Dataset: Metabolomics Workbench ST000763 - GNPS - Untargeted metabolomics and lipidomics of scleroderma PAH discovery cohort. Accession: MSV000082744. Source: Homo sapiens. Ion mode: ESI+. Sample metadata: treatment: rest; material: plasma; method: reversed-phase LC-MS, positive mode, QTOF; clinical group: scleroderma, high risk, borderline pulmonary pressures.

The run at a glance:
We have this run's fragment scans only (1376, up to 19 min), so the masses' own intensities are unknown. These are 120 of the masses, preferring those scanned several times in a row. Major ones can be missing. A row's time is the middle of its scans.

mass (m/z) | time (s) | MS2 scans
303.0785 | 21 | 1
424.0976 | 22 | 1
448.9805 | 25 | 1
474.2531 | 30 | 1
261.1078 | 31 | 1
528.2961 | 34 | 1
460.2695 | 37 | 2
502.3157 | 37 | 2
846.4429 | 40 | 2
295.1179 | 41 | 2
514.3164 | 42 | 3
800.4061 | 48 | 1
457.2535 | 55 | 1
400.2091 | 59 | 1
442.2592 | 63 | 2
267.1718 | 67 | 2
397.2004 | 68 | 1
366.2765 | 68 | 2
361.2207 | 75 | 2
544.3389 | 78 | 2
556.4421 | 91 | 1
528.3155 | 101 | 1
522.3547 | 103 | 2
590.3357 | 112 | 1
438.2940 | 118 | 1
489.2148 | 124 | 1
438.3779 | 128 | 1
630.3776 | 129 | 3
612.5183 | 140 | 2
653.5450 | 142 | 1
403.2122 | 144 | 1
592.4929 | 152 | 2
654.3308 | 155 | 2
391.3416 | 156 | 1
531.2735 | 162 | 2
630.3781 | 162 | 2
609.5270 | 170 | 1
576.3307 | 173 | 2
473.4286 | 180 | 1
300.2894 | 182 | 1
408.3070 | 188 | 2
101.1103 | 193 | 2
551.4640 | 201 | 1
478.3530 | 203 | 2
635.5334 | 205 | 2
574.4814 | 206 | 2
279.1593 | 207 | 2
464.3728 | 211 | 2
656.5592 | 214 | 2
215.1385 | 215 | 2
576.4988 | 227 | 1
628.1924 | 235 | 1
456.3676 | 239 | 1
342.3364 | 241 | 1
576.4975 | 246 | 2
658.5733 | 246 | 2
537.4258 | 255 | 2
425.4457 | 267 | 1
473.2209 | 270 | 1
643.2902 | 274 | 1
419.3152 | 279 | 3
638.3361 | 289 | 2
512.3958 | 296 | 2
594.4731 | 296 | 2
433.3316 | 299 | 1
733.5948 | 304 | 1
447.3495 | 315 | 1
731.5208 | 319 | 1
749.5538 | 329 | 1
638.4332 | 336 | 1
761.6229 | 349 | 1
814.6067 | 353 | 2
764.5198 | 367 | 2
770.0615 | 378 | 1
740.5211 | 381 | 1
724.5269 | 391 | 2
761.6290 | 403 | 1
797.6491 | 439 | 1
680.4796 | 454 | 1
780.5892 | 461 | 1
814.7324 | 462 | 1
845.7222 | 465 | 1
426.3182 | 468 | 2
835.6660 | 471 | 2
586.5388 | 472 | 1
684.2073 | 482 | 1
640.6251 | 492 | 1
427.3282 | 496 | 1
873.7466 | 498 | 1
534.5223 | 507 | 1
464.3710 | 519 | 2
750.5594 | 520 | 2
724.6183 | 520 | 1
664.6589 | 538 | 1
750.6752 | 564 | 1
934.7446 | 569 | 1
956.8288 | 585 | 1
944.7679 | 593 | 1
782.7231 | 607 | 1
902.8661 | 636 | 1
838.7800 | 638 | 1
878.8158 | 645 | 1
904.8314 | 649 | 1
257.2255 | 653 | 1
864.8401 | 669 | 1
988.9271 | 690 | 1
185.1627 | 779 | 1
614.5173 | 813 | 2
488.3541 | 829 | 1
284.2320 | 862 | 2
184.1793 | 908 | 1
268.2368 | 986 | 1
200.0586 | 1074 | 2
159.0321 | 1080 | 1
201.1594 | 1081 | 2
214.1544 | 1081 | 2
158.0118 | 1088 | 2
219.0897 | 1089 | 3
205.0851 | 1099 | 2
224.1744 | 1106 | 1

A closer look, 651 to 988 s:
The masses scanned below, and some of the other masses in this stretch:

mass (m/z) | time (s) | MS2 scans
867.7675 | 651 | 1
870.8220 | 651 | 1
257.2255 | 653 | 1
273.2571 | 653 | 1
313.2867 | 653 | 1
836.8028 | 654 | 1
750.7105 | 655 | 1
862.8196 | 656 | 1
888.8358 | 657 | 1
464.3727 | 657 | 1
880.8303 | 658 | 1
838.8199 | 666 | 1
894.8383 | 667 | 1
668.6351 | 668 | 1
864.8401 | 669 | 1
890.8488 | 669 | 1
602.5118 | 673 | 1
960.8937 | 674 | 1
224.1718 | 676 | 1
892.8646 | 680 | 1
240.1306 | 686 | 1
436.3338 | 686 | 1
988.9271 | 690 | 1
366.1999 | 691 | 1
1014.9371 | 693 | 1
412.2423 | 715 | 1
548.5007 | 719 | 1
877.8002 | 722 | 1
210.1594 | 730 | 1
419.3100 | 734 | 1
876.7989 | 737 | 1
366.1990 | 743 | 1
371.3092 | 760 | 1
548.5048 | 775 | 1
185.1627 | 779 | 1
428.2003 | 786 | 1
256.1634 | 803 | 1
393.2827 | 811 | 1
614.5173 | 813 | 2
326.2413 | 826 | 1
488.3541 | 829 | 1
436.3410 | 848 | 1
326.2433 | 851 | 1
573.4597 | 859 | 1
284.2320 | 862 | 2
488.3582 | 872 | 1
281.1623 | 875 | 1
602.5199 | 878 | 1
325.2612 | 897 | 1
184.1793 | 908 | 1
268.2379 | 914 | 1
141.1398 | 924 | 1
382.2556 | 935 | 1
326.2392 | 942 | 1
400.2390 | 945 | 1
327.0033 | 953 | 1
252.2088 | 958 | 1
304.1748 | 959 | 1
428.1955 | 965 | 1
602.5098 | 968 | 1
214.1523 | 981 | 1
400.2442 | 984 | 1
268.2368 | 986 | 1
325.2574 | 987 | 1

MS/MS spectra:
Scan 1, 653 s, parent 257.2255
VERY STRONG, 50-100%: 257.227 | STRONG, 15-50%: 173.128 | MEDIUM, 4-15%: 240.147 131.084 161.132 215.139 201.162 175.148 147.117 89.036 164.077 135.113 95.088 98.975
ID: The ion is C19H29+. A better scan would help confirm this.

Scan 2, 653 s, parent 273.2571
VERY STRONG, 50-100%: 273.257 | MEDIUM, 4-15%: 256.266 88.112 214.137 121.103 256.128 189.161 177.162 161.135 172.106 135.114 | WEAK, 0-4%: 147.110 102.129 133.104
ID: Best ion formula, uncertain: C20H33+.

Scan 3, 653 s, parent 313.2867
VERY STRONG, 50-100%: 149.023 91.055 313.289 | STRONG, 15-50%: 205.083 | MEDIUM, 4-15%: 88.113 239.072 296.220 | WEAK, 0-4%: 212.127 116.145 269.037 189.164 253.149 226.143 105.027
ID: Small ions: 91.055 C7H7+, 88.113 C5H14N+. Commonly read as 91.055 (benzyl or tropylium), though other structures fit.

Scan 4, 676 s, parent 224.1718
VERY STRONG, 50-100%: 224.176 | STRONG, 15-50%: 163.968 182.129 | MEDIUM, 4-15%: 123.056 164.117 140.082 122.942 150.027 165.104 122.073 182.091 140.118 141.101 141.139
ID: Unassigned.

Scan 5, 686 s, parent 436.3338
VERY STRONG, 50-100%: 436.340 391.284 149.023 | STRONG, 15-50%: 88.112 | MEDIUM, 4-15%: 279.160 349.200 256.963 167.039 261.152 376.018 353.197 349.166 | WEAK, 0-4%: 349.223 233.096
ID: Small ions: 88.112 C5H14N+.

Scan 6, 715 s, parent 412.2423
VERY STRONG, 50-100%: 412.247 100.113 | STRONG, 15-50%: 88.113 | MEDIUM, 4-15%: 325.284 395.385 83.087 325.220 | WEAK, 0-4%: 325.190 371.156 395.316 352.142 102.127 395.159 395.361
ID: Small ions: 100.113 C6H14N+, 88.113 C5H14N+.

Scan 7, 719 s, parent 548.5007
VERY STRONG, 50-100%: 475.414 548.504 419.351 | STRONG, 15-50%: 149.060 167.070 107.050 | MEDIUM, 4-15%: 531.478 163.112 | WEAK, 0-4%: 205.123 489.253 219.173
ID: [M+NH4]+ of C35H62O3; probably Irganox 1076, CCCCCCCCCCCCCCCCCCOC(=O)CCc1cc(C(C)(C)C)c(O)c(C(C)(C)C)c1 or a near isomer. Class: Fatty Acyls.
Annotated peaks: 107.050 C7H7O+; 149.060 C9H9O2+; 163.112 C11H15O+; 167.070 C9H11O3+; 419.351 C27H47O3+ loss of C8H19N; 475.414 C31H55O3+ loss of C4H11N; 531.478 C35H63O3+ loss of NH3; 548.504 precursor
Ranked candidates for C35H62O3 [M+NH4]+: Irganox 1076, CCCCCCCCCCCCCCCCCCOC(=O)CCc1cc(C(C)(C)C)c(O)c(C(C)(C)C)c1 (0.45); octadecyl 3-(2,3-ditert-butyl-4-hydroxyphenyl)propanoate, CCCCCCCCCCCCCCCCCCOC(=O)CCc1ccc(O)c(C(C)(C)C)c1C(C)(C)C (0.03); not listed (0.52)

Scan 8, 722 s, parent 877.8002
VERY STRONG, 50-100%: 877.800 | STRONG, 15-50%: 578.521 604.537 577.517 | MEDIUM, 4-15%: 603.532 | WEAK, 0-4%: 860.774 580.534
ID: Best ion formula, uncertain: C55H106NO6+. What was isolated is the M+1 isotope of that ion.

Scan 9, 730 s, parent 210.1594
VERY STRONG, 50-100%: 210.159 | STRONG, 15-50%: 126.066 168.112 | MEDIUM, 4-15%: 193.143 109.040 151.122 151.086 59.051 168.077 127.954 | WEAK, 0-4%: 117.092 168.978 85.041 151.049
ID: Best ion formula, uncertain: C11H20N3O+. The call may need more than this one scan.
Annotated peaks: 85.041 C3H5N2O+ loss of C8H15N; 109.040 C5H5N2O+ loss of C6H15N; 126.066 C5H8N3O+ loss of C6H12; 151.086 C8H11N2O+ loss of C3H9N; 151.122 C9H15N2+ loss of C2H5NO; 168.112 C8H14N3O+ loss of C3H6; 210.159 precursor

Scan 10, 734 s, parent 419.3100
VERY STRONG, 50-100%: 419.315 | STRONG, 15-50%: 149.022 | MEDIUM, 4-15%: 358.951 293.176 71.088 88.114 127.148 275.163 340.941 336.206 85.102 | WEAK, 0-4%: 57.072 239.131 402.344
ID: Small ions: 127.148 C9H19+, 85.102 C6H13+.

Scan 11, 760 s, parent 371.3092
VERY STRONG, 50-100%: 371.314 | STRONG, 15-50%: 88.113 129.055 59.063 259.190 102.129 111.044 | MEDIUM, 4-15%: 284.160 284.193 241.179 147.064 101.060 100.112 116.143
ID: Small ions: 116.143 C7H18N+, 102.129 C6H16N+, 101.060 C5H9O2+, 100.112 C6H14N+, 88.113 C5H14N+.

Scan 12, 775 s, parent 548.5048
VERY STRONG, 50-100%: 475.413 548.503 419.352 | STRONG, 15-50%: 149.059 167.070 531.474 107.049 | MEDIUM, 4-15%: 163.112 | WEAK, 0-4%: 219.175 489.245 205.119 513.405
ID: [M+NH4]+ of C35H62O3; probably Irganox 1076, CCCCCCCCCCCCCCCCCCOC(=O)CCc1cc(C(C)(C)C)c(O)c(C(C)(C)C)c1 or a near isomer. Class: Fatty Acyls.
Annotated peaks: 107.049 C7H7O+; 149.059 C9H9O2+; 163.112 C11H15O+; 167.070 C9H11O3+; 419.352 C27H47O3+ loss of C8H19N; 475.413 C31H55O3+ loss of C4H11N; 531.474 C35H63O3+ loss of NH3; 548.503 precursor
Ranked candidates for C35H62O3 [M+NH4]+: Irganox 1076, CCCCCCCCCCCCCCCCCCOC(=O)CCc1cc(C(C)(C)C)c(O)c(C(C)(C)C)c1 (0.45); octadecyl 3-(2,3-ditert-butyl-4-hydroxyphenyl)propanoate, CCCCCCCCCCCCCCCCCCOC(=O)CCc1ccc(O)c(C(C)(C)C)c1C(C)(C)C (0.03); not listed (0.52)

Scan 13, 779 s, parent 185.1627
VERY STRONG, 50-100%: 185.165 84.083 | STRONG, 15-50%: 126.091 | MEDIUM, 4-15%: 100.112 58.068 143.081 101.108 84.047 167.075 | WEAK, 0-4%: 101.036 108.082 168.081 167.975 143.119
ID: No confident match or formula.

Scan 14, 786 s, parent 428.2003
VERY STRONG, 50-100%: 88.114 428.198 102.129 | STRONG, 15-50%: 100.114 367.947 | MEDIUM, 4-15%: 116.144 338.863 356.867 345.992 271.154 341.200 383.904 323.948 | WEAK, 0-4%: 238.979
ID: Small ions: 116.144 C7H18N+, 102.129 C6H16N+.

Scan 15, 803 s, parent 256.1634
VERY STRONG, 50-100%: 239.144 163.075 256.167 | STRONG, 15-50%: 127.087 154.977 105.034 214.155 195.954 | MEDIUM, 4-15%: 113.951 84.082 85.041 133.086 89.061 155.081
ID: Best ion formula, uncertain: C12H22N3O3+.

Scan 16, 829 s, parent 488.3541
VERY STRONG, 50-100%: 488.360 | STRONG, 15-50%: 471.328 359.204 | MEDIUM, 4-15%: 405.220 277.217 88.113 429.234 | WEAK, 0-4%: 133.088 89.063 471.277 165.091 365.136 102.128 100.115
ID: Losses from the precursor: NH3 to 471.328. Small ions: 102.128 C6H16N+.

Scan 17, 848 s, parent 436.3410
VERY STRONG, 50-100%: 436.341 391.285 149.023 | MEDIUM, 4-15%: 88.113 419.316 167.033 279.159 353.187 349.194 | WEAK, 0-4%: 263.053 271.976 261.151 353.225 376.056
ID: Likely formula C26H42O4 ([M+NH4]+, ion C26H46NO4+). Class: Benzene and substituted derivatives. A better scan would help confirm this.
Annotated peaks: 149.023 C8H5O3+; 167.033 C8H7O4+; 279.159 C16H23O4+ loss of C10H23N; 391.285 C24H39O4+ loss of C2H7N; 419.316 C26H43O4+ loss of NH3; 436.341 precursor

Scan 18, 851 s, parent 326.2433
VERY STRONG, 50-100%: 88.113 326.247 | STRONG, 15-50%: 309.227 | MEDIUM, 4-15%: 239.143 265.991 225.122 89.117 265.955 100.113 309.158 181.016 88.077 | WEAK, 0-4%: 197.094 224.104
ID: Candidate ion formulas, none certain: C17H32N3O3+ 0.09. Small ions: 100.113 C6H14N+, 88.113 C5H14N+.

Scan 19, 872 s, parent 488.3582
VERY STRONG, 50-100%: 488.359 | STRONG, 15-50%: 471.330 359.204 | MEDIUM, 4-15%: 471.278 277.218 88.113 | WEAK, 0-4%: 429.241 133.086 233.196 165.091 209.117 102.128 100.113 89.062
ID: Best ion formula, uncertain: C26H50NO7+. The call may need more than this one scan.

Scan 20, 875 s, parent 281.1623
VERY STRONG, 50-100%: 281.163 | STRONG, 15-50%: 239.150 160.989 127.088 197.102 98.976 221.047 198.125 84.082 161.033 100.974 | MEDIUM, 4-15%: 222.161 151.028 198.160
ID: Small ions: 127.088 C6H11N2O+, 84.082 C5H10N+. Commonly read as 84.082 (lysine or pipecolate immonium), though other structures fit.

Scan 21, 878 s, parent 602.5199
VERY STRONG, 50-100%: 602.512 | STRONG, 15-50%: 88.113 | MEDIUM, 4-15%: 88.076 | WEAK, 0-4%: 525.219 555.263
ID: Small ions: 88.113 C5H14N+, 88.076 C4H10NO+.

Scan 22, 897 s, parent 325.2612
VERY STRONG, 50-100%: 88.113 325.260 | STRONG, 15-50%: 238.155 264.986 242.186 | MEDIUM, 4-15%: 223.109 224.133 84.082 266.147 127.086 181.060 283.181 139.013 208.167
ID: Small ions: 88.113 C5H14N+.

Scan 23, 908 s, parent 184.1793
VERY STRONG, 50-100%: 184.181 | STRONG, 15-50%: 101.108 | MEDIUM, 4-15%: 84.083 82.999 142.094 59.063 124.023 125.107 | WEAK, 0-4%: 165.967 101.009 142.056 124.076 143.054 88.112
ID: Best ion formula, uncertain: C10H22N3+.
Annotated peaks: 88.112 C5H14N+ loss of C5H8N2; 101.108 C5H13N2+ loss of C5H9N; 125.107 C7H13N2+ loss of C3H9N; 184.181 precursor

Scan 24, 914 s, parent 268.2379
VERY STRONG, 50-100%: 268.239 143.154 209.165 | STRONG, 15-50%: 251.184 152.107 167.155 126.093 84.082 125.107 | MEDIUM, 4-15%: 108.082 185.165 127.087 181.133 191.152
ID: Losses from the precursor: C3H9N to 209.165. Small ions: 167.155 C10H19N2+, 143.154 C8H19N2+, 127.087 C6H11N2O+, 125.107 C7H13N2+, 108.082 C7H10N+.

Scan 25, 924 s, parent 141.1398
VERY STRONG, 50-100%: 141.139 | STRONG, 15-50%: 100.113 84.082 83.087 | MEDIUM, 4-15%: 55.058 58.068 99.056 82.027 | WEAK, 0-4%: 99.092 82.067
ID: Best ion formula, uncertain: C8H17N2+.

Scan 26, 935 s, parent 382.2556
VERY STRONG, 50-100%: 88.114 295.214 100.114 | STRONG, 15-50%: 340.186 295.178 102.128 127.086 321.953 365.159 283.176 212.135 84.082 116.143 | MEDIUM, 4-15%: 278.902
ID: Small ions: 116.143 C7H18N+, 102.128 C6H16N+.

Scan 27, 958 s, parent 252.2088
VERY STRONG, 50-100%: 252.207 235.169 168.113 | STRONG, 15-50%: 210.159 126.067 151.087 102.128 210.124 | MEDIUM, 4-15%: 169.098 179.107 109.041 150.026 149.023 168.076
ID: Small ions: 102.128 C6H16N+.

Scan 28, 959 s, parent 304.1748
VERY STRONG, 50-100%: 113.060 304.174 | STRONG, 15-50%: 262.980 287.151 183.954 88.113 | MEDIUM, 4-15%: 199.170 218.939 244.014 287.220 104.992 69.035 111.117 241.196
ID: Tentatively C=C(C)C(=O)OCCOCCOCCOC(=O)C(=C)C or a related isomer (C14H22O6, [M+NH4]+).
Annotated peaks: 111.117 C8H15+ loss of C6H11NO6; 113.060 C6H9O2+ loss of C8H17NO4; 199.170 C12H23O2+ loss of C2H3NO4; 287.151 C14H23O6+ loss of NH3; 304.174 precursor
Ranked candidates for C14H22O6 [M+NH4]+: C=C(C)C(=O)OCCOCCOCCOC(=O)C(=C)C (0.41); not listed (0.59)

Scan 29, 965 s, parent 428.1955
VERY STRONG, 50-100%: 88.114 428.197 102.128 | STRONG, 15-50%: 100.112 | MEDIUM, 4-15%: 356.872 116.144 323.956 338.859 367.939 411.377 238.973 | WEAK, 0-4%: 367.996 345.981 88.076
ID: Small ions: 116.144 C7H18N+, 102.128 C6H16N+, 100.112 C6H14N+.

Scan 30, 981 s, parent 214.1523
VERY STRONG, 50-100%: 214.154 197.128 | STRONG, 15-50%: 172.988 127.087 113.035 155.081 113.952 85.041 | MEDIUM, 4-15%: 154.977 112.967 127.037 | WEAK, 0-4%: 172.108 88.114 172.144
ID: Likely formula C10H19N3O2 ([M+H]+, ion C10H20N3O2+).
Annotated peaks: 113.035 C4H5N2O2+ loss of C6H15N; 127.087 C6H11N2O+ loss of C4H9NO; 155.081 C7H11N2O2+ loss of C3H9N; 172.108 C7H14N3O2+ loss of C3H6; 172.144 C8H18N3O+ loss of C2H2O; 197.128 C10H17N2O2+ loss of NH3; 214.154 precursor

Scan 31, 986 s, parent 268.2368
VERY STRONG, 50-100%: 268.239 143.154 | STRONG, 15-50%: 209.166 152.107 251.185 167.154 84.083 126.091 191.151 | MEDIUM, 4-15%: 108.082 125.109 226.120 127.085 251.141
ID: Small ions: 167.154 C10H19N2+, 143.154 C8H19N2+.

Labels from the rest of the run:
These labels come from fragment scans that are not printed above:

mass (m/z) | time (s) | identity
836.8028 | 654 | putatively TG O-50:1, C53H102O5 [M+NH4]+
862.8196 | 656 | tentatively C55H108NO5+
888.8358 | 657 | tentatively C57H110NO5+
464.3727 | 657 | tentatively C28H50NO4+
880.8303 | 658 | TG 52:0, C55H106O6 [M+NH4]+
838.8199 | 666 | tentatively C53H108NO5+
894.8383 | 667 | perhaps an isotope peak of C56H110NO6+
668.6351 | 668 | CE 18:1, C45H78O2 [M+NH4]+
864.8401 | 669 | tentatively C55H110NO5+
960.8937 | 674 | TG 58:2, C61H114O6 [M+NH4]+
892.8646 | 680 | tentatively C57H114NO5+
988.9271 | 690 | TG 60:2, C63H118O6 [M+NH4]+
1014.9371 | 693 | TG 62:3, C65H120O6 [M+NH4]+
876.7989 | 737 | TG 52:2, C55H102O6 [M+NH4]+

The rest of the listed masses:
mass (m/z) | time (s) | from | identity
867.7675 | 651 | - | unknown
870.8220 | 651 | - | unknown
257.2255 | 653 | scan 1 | probably C19H29+
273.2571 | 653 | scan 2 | tentatively C20H33+
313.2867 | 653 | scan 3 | unknown
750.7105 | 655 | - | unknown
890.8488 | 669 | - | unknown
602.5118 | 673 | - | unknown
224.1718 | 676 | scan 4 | unknown
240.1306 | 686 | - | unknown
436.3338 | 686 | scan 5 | unknown
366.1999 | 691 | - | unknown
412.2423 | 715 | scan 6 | unknown
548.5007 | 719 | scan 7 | likely Irganox 1076 or an isomer, C35H62O3 [M+NH4]+, usually a lab contaminant
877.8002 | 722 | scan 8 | perhaps an isotope peak of C55H106NO6+
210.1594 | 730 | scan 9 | tentatively C11H20N3O+
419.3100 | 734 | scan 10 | unknown
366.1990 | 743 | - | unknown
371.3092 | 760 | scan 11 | unknown
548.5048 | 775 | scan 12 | likely Irganox 1076 or an isomer, C35H62O3 [M+NH4]+, usually a lab contaminant
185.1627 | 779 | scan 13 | unknown
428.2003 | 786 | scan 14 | unknown
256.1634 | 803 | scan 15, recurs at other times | tentatively C12H22N3O3+ (perhaps background, or a peak's tail)
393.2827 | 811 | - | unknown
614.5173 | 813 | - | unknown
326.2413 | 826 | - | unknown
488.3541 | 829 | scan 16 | unknown
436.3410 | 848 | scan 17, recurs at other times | probably C26H42O4 [M+NH4]+ (perhaps background, or a peak's tail)
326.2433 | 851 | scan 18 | unknown
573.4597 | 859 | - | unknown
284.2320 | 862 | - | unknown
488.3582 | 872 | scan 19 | tentatively C26H50NO7+
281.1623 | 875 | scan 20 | unknown
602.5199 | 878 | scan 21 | unknown
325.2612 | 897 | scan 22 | unknown
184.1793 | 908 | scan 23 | tentatively C10H22N3+
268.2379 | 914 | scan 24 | unknown
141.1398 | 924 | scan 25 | tentatively C8H17N2+
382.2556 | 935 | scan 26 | unknown
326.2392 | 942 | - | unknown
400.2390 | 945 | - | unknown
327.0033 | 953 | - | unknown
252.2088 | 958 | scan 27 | unknown
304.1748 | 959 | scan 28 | tentatively C=C(C)C(=O)OCCOCCOCCOC(=O)C(=C)C or an isomer, C14H22O6 [M+NH4]+, usually a lab contaminant
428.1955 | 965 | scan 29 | unknown
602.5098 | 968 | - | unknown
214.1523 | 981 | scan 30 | probably C10H19N3O2 [M+H]+
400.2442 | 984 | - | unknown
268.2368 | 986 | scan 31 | unknown
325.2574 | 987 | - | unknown